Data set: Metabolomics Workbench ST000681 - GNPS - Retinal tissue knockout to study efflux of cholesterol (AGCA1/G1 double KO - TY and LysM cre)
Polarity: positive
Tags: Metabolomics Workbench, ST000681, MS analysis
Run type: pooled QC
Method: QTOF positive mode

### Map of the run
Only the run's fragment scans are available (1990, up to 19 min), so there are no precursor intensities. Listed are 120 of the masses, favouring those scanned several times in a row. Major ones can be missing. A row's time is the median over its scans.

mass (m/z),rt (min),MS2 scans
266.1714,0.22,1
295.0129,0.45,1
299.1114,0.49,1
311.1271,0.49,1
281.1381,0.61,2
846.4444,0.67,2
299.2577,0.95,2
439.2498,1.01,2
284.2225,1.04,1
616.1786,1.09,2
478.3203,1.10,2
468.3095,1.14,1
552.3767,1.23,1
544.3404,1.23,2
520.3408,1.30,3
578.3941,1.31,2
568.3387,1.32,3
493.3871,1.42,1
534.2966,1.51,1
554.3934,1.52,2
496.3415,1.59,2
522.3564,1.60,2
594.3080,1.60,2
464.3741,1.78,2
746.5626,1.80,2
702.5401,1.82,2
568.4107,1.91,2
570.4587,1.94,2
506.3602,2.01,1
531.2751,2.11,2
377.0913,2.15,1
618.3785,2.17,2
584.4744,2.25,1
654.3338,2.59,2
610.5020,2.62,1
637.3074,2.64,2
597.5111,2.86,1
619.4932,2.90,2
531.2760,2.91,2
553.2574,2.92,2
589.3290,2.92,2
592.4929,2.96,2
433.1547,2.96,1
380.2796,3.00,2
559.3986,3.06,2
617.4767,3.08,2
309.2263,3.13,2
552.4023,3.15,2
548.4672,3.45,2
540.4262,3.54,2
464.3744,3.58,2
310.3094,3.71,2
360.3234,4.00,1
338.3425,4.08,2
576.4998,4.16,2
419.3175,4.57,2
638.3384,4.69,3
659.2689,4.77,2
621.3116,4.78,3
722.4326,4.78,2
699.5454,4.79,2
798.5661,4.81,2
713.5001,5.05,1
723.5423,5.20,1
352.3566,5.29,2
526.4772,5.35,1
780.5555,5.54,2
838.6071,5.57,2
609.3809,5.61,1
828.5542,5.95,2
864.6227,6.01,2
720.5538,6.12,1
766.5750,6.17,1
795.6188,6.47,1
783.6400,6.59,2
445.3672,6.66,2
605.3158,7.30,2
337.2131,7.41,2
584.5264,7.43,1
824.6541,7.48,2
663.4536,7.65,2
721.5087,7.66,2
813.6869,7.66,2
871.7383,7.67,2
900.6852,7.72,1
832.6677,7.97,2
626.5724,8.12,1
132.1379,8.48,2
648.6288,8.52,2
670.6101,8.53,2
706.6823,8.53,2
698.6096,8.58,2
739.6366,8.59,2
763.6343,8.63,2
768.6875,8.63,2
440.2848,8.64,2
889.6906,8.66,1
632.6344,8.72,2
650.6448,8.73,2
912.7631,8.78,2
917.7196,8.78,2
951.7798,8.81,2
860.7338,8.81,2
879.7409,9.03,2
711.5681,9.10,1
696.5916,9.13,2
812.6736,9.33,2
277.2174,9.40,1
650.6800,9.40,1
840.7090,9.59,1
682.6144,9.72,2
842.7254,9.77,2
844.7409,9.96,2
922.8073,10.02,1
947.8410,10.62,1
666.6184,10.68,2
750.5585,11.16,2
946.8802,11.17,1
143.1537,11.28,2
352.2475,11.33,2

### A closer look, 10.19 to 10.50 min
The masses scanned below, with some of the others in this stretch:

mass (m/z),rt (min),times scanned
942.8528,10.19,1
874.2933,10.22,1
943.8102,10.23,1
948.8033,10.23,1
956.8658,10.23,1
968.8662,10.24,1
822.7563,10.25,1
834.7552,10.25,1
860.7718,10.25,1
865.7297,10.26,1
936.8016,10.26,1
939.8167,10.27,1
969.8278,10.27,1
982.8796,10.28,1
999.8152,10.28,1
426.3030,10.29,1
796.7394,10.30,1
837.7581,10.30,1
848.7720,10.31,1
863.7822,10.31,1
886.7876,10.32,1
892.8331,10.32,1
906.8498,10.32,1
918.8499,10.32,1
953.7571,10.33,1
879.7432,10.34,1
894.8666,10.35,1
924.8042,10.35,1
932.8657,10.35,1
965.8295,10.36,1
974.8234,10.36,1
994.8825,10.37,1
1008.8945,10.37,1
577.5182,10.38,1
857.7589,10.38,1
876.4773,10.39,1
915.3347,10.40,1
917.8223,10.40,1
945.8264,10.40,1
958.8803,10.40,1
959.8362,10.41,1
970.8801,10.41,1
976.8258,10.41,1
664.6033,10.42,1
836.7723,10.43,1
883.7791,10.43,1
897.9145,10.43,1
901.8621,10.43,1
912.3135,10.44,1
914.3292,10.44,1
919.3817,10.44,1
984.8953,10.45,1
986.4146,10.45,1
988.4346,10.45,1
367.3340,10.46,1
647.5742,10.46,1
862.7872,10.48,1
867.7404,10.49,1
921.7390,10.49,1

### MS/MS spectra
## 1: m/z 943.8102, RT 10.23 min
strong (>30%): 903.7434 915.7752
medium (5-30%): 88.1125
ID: Mass differences fit C2H4 to 915.7752. By mass alone: 88.1125 C5H14N+.

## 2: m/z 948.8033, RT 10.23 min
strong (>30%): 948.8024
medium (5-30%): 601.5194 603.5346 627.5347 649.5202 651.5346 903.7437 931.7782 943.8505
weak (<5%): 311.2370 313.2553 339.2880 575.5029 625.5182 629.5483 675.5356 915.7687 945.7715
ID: The ion is C61H106NO6+. Estimated probability 1.00. Likely class: Glycerolipids.
Assigned peaks: 311.2370 = C22H31O+; 339.2880 = C21H39O3+; 575.5029 = C37H67O4+; 601.5194 = C39H69O4+; 603.5346 = C39H71O4+; 625.5182 = C41H69O4+; 627.5347 = C41H71O4+; 629.5483 = C41H73O4+; 649.5202 = C43H69O4+; 651.5346 = C43H71O4+; 675.5356 = C45H71O4+; 903.7437 = C59H99O6+ (loss of C2H7N); 915.7687 = C60H101NO5+•; 931.7782 = C61H103O6+ (loss of NH3); 948.8024 = C61H106NO6+ (precursor)

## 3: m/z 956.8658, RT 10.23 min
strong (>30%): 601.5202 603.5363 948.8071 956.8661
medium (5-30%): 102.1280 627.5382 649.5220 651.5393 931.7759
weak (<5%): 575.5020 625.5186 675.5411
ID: The ion is C61H114NO6+.

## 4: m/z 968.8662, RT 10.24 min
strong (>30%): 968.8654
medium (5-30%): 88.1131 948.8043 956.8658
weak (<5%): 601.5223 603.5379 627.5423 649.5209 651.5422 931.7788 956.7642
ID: Tentative composition C62H114NO6+. A better scan would help confirm this.

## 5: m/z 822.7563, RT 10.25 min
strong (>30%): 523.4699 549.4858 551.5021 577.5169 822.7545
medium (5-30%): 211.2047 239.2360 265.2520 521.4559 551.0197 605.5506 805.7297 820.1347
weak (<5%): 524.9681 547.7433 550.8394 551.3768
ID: [M+NH4]+ of TG 48:1, C51H96O6 (rule-based lipid annotation). Only the total of carbons and double bonds is known.
Assigned peaks: 211.2047 = C14H27O+; 239.2360 = C16H31O+; 265.2520 = C18H33O+; 521.4559 = C33H61O4+; 523.4699 = C33H63O4+; 549.4858 = C35H65O4+; 551.5021 = C35H67O4+; 577.5169 = C37H69O4+; 605.5506 = C39H73O4+; 805.7297 = C51H97O6+ (loss of NH3); 822.7545 = C51H100NO6+ (precursor)

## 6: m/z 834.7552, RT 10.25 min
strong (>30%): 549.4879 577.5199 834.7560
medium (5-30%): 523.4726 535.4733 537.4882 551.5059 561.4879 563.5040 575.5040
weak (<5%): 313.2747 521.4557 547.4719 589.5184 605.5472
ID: Lipid: TG 49:2 (C52H96O6, [M+NH4]+). Only the total of carbons and double bonds is known.
Assigned peaks: 313.2747 = C19H37O3+; 521.4557 = C33H61O4+; 523.4726 = C33H63O4+; 535.4733 = C34H63O4+; 537.4882 = C34H65O4+; 547.4719 = C35H63O4+; 549.4879 = C35H65O4+; 551.5059 = C35H67O4+; 561.4879 = C36H65O4+; 563.5040 = C36H67O4+; 575.5040 = C37H67O4+; 577.5199 = C37H69O4+; 589.5184 = C38H69O4+; 605.5472 = C39H73O4+; 834.7560 = C52H100NO6+ (precursor)

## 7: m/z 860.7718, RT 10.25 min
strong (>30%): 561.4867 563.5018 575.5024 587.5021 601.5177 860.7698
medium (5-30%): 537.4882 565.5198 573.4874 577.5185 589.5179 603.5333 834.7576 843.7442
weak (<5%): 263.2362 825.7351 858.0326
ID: Level 3: TG 51:3 | C54H98O6 | [M+NH4]+. Only the total of carbons and double bonds is known.
Assigned peaks: 263.2362 = C18H31O+; 537.4882 = C34H65O4+; 561.4867 = C36H65O4+; 563.5018 = C36H67O4+; 565.5198 = C36H69O4+; 573.4874 = C37H65O4+; 575.5024 = C37H67O4+; 577.5185 = C37H69O4+; 587.5021 = C38H67O4+; 589.5179 = C38H69O4+; 601.5177 = C39H69O4+; 603.5333 = C39H71O4+; 825.7351 = C54H97O5+ (loss of H2O + NH3); 834.7576 = C52H100NO6+ (loss of C2H2); 843.7442 = C54H99O6+ (loss of NH3); 860.7698 = C54H102NO6+ (precursor)

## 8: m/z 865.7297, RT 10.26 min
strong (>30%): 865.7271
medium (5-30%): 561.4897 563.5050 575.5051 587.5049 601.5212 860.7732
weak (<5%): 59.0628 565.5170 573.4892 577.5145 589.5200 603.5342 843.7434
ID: Appears at about the same time as scan 7, and the two masses fit one molecule, C54H98O6, as [M+NH4]+ there and [M+Na]+ here. The ion is then C54H98NaO6+.
Assigned peaks: 561.4897 = C36H65O4+; 563.5050 = C36H67O4+; 573.4892 = C37H65O4+; 575.5051 = C37H67O4+; 587.5049 = C38H67O4+; 589.5200 = C38H69O4+; 601.5212 = C39H69O4+; 865.7271 = C54H98NaO6+ (precursor)

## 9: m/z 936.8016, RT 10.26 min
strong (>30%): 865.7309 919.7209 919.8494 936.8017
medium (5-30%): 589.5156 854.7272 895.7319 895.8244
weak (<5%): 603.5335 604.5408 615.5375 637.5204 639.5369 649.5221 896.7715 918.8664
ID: Tentative composition C60H106NO6+.

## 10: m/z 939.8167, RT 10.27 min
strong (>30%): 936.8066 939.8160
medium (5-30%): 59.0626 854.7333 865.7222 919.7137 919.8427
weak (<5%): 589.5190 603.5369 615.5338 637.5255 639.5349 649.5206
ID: Tentative composition C59H107N2O6+. This ion alone may not settle the call.

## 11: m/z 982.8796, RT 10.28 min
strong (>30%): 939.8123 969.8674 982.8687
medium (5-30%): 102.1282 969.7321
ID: Tentative composition C63H116NO6+. Estimated probability 0.51.
Assigned peaks: 969.8674 = C62H115NO6+•; 982.8687 = C63H116NO6+ (precursor)

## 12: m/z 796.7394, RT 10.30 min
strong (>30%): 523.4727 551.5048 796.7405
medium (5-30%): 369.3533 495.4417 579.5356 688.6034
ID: triacylglycerol; TG 46:0; C49H94O6; [M+NH4]+.
Assigned peaks: 369.3533 = C27H45+; 495.4417 = C31H59O4+; 523.4727 = C33H63O4+; 551.5048 = C35H67O4+; 579.5356 = C37H71O4+; 796.7405 = C49H98NO6+ (precursor)

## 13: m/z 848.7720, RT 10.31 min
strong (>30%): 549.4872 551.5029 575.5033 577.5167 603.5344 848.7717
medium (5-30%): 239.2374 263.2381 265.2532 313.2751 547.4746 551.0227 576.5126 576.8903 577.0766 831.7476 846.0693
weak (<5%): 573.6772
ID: [M+NH4]+ of TG 50:2, C53H98O6 (rule-based lipid annotation).
Assigned peaks: 239.2374 = C16H31O+; 263.2381 = C18H31O+; 265.2532 = C18H33O+; 547.4746 = C35H63O4+; 549.4872 = C35H65O4+; 551.5029 = C35H67O4+; 575.5033 = C37H67O4+; 577.5167 = C37H69O4+; 603.5344 = C39H71O4+; 831.7476 = C53H99O6+ (loss of NH3); 848.7717 = C53H102NO6+ (precursor)

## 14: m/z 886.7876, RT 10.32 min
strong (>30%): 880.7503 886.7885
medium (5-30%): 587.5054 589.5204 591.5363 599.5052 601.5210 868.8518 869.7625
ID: Level 3: TG 53:4 | C56H100O6 | [M+NH4]+.
Assigned peaks: 587.5054 = C38H67O4+; 589.5204 = C38H69O4+; 591.5363 = C38H71O4+; 599.5052 = C39H67O4+; 601.5210 = C39H69O4+; 869.7625 = C56H101O6+ (loss of NH3); 886.7885 = C56H104NO6+ (precursor)

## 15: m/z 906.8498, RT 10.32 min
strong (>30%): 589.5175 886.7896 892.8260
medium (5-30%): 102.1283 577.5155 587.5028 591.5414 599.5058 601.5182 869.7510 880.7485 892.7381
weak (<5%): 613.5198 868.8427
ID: Tentative composition C57H112NO6+. The call may need more than this one scan.

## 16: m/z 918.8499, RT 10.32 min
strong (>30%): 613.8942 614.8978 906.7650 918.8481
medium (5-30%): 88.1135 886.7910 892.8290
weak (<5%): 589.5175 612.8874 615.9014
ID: Tentative composition C58H112NO6+.

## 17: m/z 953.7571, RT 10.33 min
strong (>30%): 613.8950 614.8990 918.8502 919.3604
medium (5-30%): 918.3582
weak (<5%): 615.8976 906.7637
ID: The ion is C61H102NaO6+. This ion alone may not settle the call. Much of the strong signal is not assigned to this ion.

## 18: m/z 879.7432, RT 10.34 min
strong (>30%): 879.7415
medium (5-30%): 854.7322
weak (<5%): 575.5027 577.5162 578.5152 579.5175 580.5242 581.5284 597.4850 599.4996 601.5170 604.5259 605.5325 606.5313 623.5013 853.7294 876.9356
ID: Tentative composition C55H100NaO6+.
Assigned peaks: 623.5013 = C39H68NaO4+; 879.7415 = C55H100NaO6+ (precursor)

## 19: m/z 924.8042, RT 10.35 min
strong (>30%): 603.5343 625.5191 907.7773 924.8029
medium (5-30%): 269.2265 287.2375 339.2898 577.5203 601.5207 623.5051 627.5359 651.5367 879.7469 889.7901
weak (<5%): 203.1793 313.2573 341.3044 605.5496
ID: triacylglycerol; TG 56:6; C59H102O6; [M+NH4]+.
Assigned peaks: 203.1793 = C15H23+; 269.2265 = C20H29+; 287.2375 = C20H31O+; 339.2898 = C21H39O3+; 341.3044 = C21H41O3+; 577.5203 = C37H69O4+; 601.5207 = C39H69O4+; 603.5343 = C39H71O4+; 605.5496 = C39H73O4+; 623.5051 = C41H67O4+; 625.5191 = C41H69O4+; 627.5359 = C41H71O4+; 651.5367 = C43H71O4+; 879.7469 = C57H99O6+ (loss of C2H7N); 907.7773 = C59H103O6+ (loss of NH3); 924.8029 = C59H106NO6+ (precursor)

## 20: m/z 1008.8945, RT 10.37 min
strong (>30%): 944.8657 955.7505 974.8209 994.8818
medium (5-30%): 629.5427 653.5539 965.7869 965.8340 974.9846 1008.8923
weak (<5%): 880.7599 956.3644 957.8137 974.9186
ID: Tentative composition C65H118NO6+. Much of the strong signal is not assigned to this ion.

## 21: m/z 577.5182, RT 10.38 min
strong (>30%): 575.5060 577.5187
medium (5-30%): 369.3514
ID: Formula candidates: C37H69O4+, score 0.36.

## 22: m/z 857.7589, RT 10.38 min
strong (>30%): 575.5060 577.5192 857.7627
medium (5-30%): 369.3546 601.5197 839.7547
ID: Tentative composition C55H101O6+.
Assigned peaks: 575.5060 = C37H67O4+; 577.5192 = C37H69O4+; 601.5197 = C39H69O4+; 857.7627 = C55H101O6+ (precursor)

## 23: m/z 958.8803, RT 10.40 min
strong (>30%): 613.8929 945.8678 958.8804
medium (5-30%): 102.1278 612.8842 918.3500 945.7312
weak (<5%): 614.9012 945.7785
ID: Tentative composition C61H116NO6+. Estimated probability 0.73. Likely class: Glycerolipids.
Assigned peaks: 945.8678 = C60H115NO6+•; 958.8804 = C61H116NO6+ (precursor)

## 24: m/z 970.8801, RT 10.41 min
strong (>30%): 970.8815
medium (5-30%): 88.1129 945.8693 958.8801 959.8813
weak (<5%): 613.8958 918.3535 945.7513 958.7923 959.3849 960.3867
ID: Tentative composition C62H116NO6+. Estimated probability 0.71.
Assigned peaks: 945.8693 = C60H115NO6+•; 970.8815 = C62H116NO6+ (precursor)

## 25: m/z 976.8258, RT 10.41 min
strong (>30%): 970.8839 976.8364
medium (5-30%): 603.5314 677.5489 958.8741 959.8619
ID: Tentative composition C63H108NO6+. What was isolated is the M+2 isotope of that ion.

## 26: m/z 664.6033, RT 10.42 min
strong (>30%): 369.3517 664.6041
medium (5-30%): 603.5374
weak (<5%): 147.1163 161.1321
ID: cholesteryl ester; CE 18:3; C45H74O2; [M+NH4]+.
Assigned peaks: 147.1163 = C11H15+; 161.1321 = C12H17+; 369.3517 = C27H45+; 603.5374 = C42H69NO+•; 664.6041 = C45H78NO2+ (precursor)

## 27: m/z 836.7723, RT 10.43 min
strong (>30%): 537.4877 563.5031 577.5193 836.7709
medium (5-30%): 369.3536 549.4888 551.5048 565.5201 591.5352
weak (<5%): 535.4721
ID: [M+NH4]+ of TG 49:1, C52H98O6 (rule-based lipid annotation).
Assigned peaks: 535.4721 = C34H63O4+; 537.4877 = C34H65O4+; 549.4888 = C35H65O4+; 551.5048 = C35H67O4+; 563.5031 = C36H67O4+; 565.5201 = C36H69O4+; 577.5193 = C37H69O4+; 591.5352 = C38H71O4+; 836.7709 = C52H102NO6+ (precursor)

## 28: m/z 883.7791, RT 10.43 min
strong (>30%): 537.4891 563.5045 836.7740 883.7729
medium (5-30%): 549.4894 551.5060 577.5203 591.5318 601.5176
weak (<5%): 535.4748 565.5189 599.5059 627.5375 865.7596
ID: Tentative composition C55H104NaO6+. Estimated probability 0.60.
Assigned peaks: 537.4891 = C34H65O4+; 549.4894 = C35H65O4+; 551.5060 = C35H67O4+; 563.5045 = C36H67O4+; 577.5203 = C37H69O4+; 865.7596 = C55H102NaO5+ (loss of H2O); 883.7729 = C55H104NaO6+ (precursor)

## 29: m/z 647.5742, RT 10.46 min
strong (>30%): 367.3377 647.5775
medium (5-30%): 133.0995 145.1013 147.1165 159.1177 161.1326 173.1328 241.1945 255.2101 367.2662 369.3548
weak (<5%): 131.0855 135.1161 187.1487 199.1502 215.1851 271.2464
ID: Comes out with scan 26, and the two masses fit one molecule, C45H74O2, as [M+NH4]+ there and [M+H]+ here. Likely the lipid CE 18:3 (C45H74O2, [M+H]+). Estimated probability 0.87.
Assigned peaks: 131.0855 = C10H11+; 135.1161 = C10H15+; 145.1013 = C11H13+; 147.1165 = C11H15+; 161.1326 = C12H17+; 173.1328 = C13H17+; 187.1487 = C14H19+; 241.1945 = C18H25+; 255.2101 = C19H27+; 367.3377 = C27H43+; 647.5775 = C45H75O2+ (precursor)

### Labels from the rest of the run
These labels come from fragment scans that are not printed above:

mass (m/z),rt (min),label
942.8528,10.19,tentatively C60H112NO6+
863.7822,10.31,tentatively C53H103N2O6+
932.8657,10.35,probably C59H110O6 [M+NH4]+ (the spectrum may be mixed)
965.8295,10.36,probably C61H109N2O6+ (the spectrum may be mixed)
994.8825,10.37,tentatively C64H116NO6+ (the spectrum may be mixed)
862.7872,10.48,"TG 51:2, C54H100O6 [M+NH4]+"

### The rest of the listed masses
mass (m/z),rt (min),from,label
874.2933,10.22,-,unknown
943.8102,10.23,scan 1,unknown
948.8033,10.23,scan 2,C61H106NO6+
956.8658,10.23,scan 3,probably C61H114NO6+
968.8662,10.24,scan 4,tentatively C62H114NO6+
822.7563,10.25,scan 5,"TG 48:1, C51H96O6 [M+NH4]+"
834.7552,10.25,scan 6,"TG 49:2, C52H96O6 [M+NH4]+"
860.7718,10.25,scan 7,"TG 51:3, C54H98O6 [M+NH4]+"
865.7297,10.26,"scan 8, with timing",probably [M+Na]+ of the molecule that gives 860.7718 (TG 51:3)
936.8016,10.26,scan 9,tentatively C60H106NO6+
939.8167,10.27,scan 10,tentatively C59H107N2O6+
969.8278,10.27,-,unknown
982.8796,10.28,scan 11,tentatively C63H116NO6+
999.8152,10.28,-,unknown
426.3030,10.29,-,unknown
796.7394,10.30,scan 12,"TG 46:0, C49H94O6 [M+NH4]+"
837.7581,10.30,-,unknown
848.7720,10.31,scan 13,"TG 50:2, C53H98O6 [M+NH4]+"
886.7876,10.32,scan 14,"TG 53:4, C56H100O6 [M+NH4]+"
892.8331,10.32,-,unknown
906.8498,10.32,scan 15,tentatively C57H112NO6+
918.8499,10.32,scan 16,tentatively C58H112NO6+
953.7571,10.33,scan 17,probably C61H102NaO6+ (the spectrum may be mixed)
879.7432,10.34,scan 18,tentatively C55H100NaO6+
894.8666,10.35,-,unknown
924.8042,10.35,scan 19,"TG 56:6, C59H102O6 [M+NH4]+"
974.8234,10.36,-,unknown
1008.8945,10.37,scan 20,tentatively C65H118NO6+ (the spectrum may be mixed)
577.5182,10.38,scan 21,unknown
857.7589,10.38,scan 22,tentatively C55H101O6+
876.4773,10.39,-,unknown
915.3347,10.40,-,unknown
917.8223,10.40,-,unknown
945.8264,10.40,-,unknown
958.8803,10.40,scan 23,tentatively C61H116NO6+
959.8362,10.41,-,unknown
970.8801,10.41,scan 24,tentatively C62H116NO6+
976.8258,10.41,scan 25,perhaps an isotope peak of C63H108NO6+
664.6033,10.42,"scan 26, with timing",probably [M+NH4]+ of the molecule that gives 647.5742 (likely CE 18:3)
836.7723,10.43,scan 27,"TG 49:1, C52H98O6 [M+NH4]+"
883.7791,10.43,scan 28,tentatively C55H104NaO6+
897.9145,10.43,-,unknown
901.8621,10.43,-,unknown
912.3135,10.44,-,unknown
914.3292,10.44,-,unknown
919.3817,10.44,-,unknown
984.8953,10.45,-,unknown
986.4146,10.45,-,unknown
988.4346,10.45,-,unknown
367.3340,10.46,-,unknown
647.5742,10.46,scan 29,"likely CE 18:3, C45H74O2 [M+H]+"
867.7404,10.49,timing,probably [M+Na]+ of the molecule that gives 862.7872 (TG 51:2)
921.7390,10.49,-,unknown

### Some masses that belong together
- At 10.25 min, 2 masses probably come from one molecule, TG 51:3 (C54H98O6): 860.7718 [M+NH4]+ and 865.7297 [M+Na]+.
- At 10.46 min, 2 masses probably come from one molecule, likely CE 18:3 (C45H74O2): 647.5742 [M+H]+ and 664.6033 [M+NH4]+.
- At 10.48 min, 2 masses probably come from one molecule, TG 51:2 (C54H100O6): 862.7872 [M+NH4]+ and 867.7404 [M+Na]+.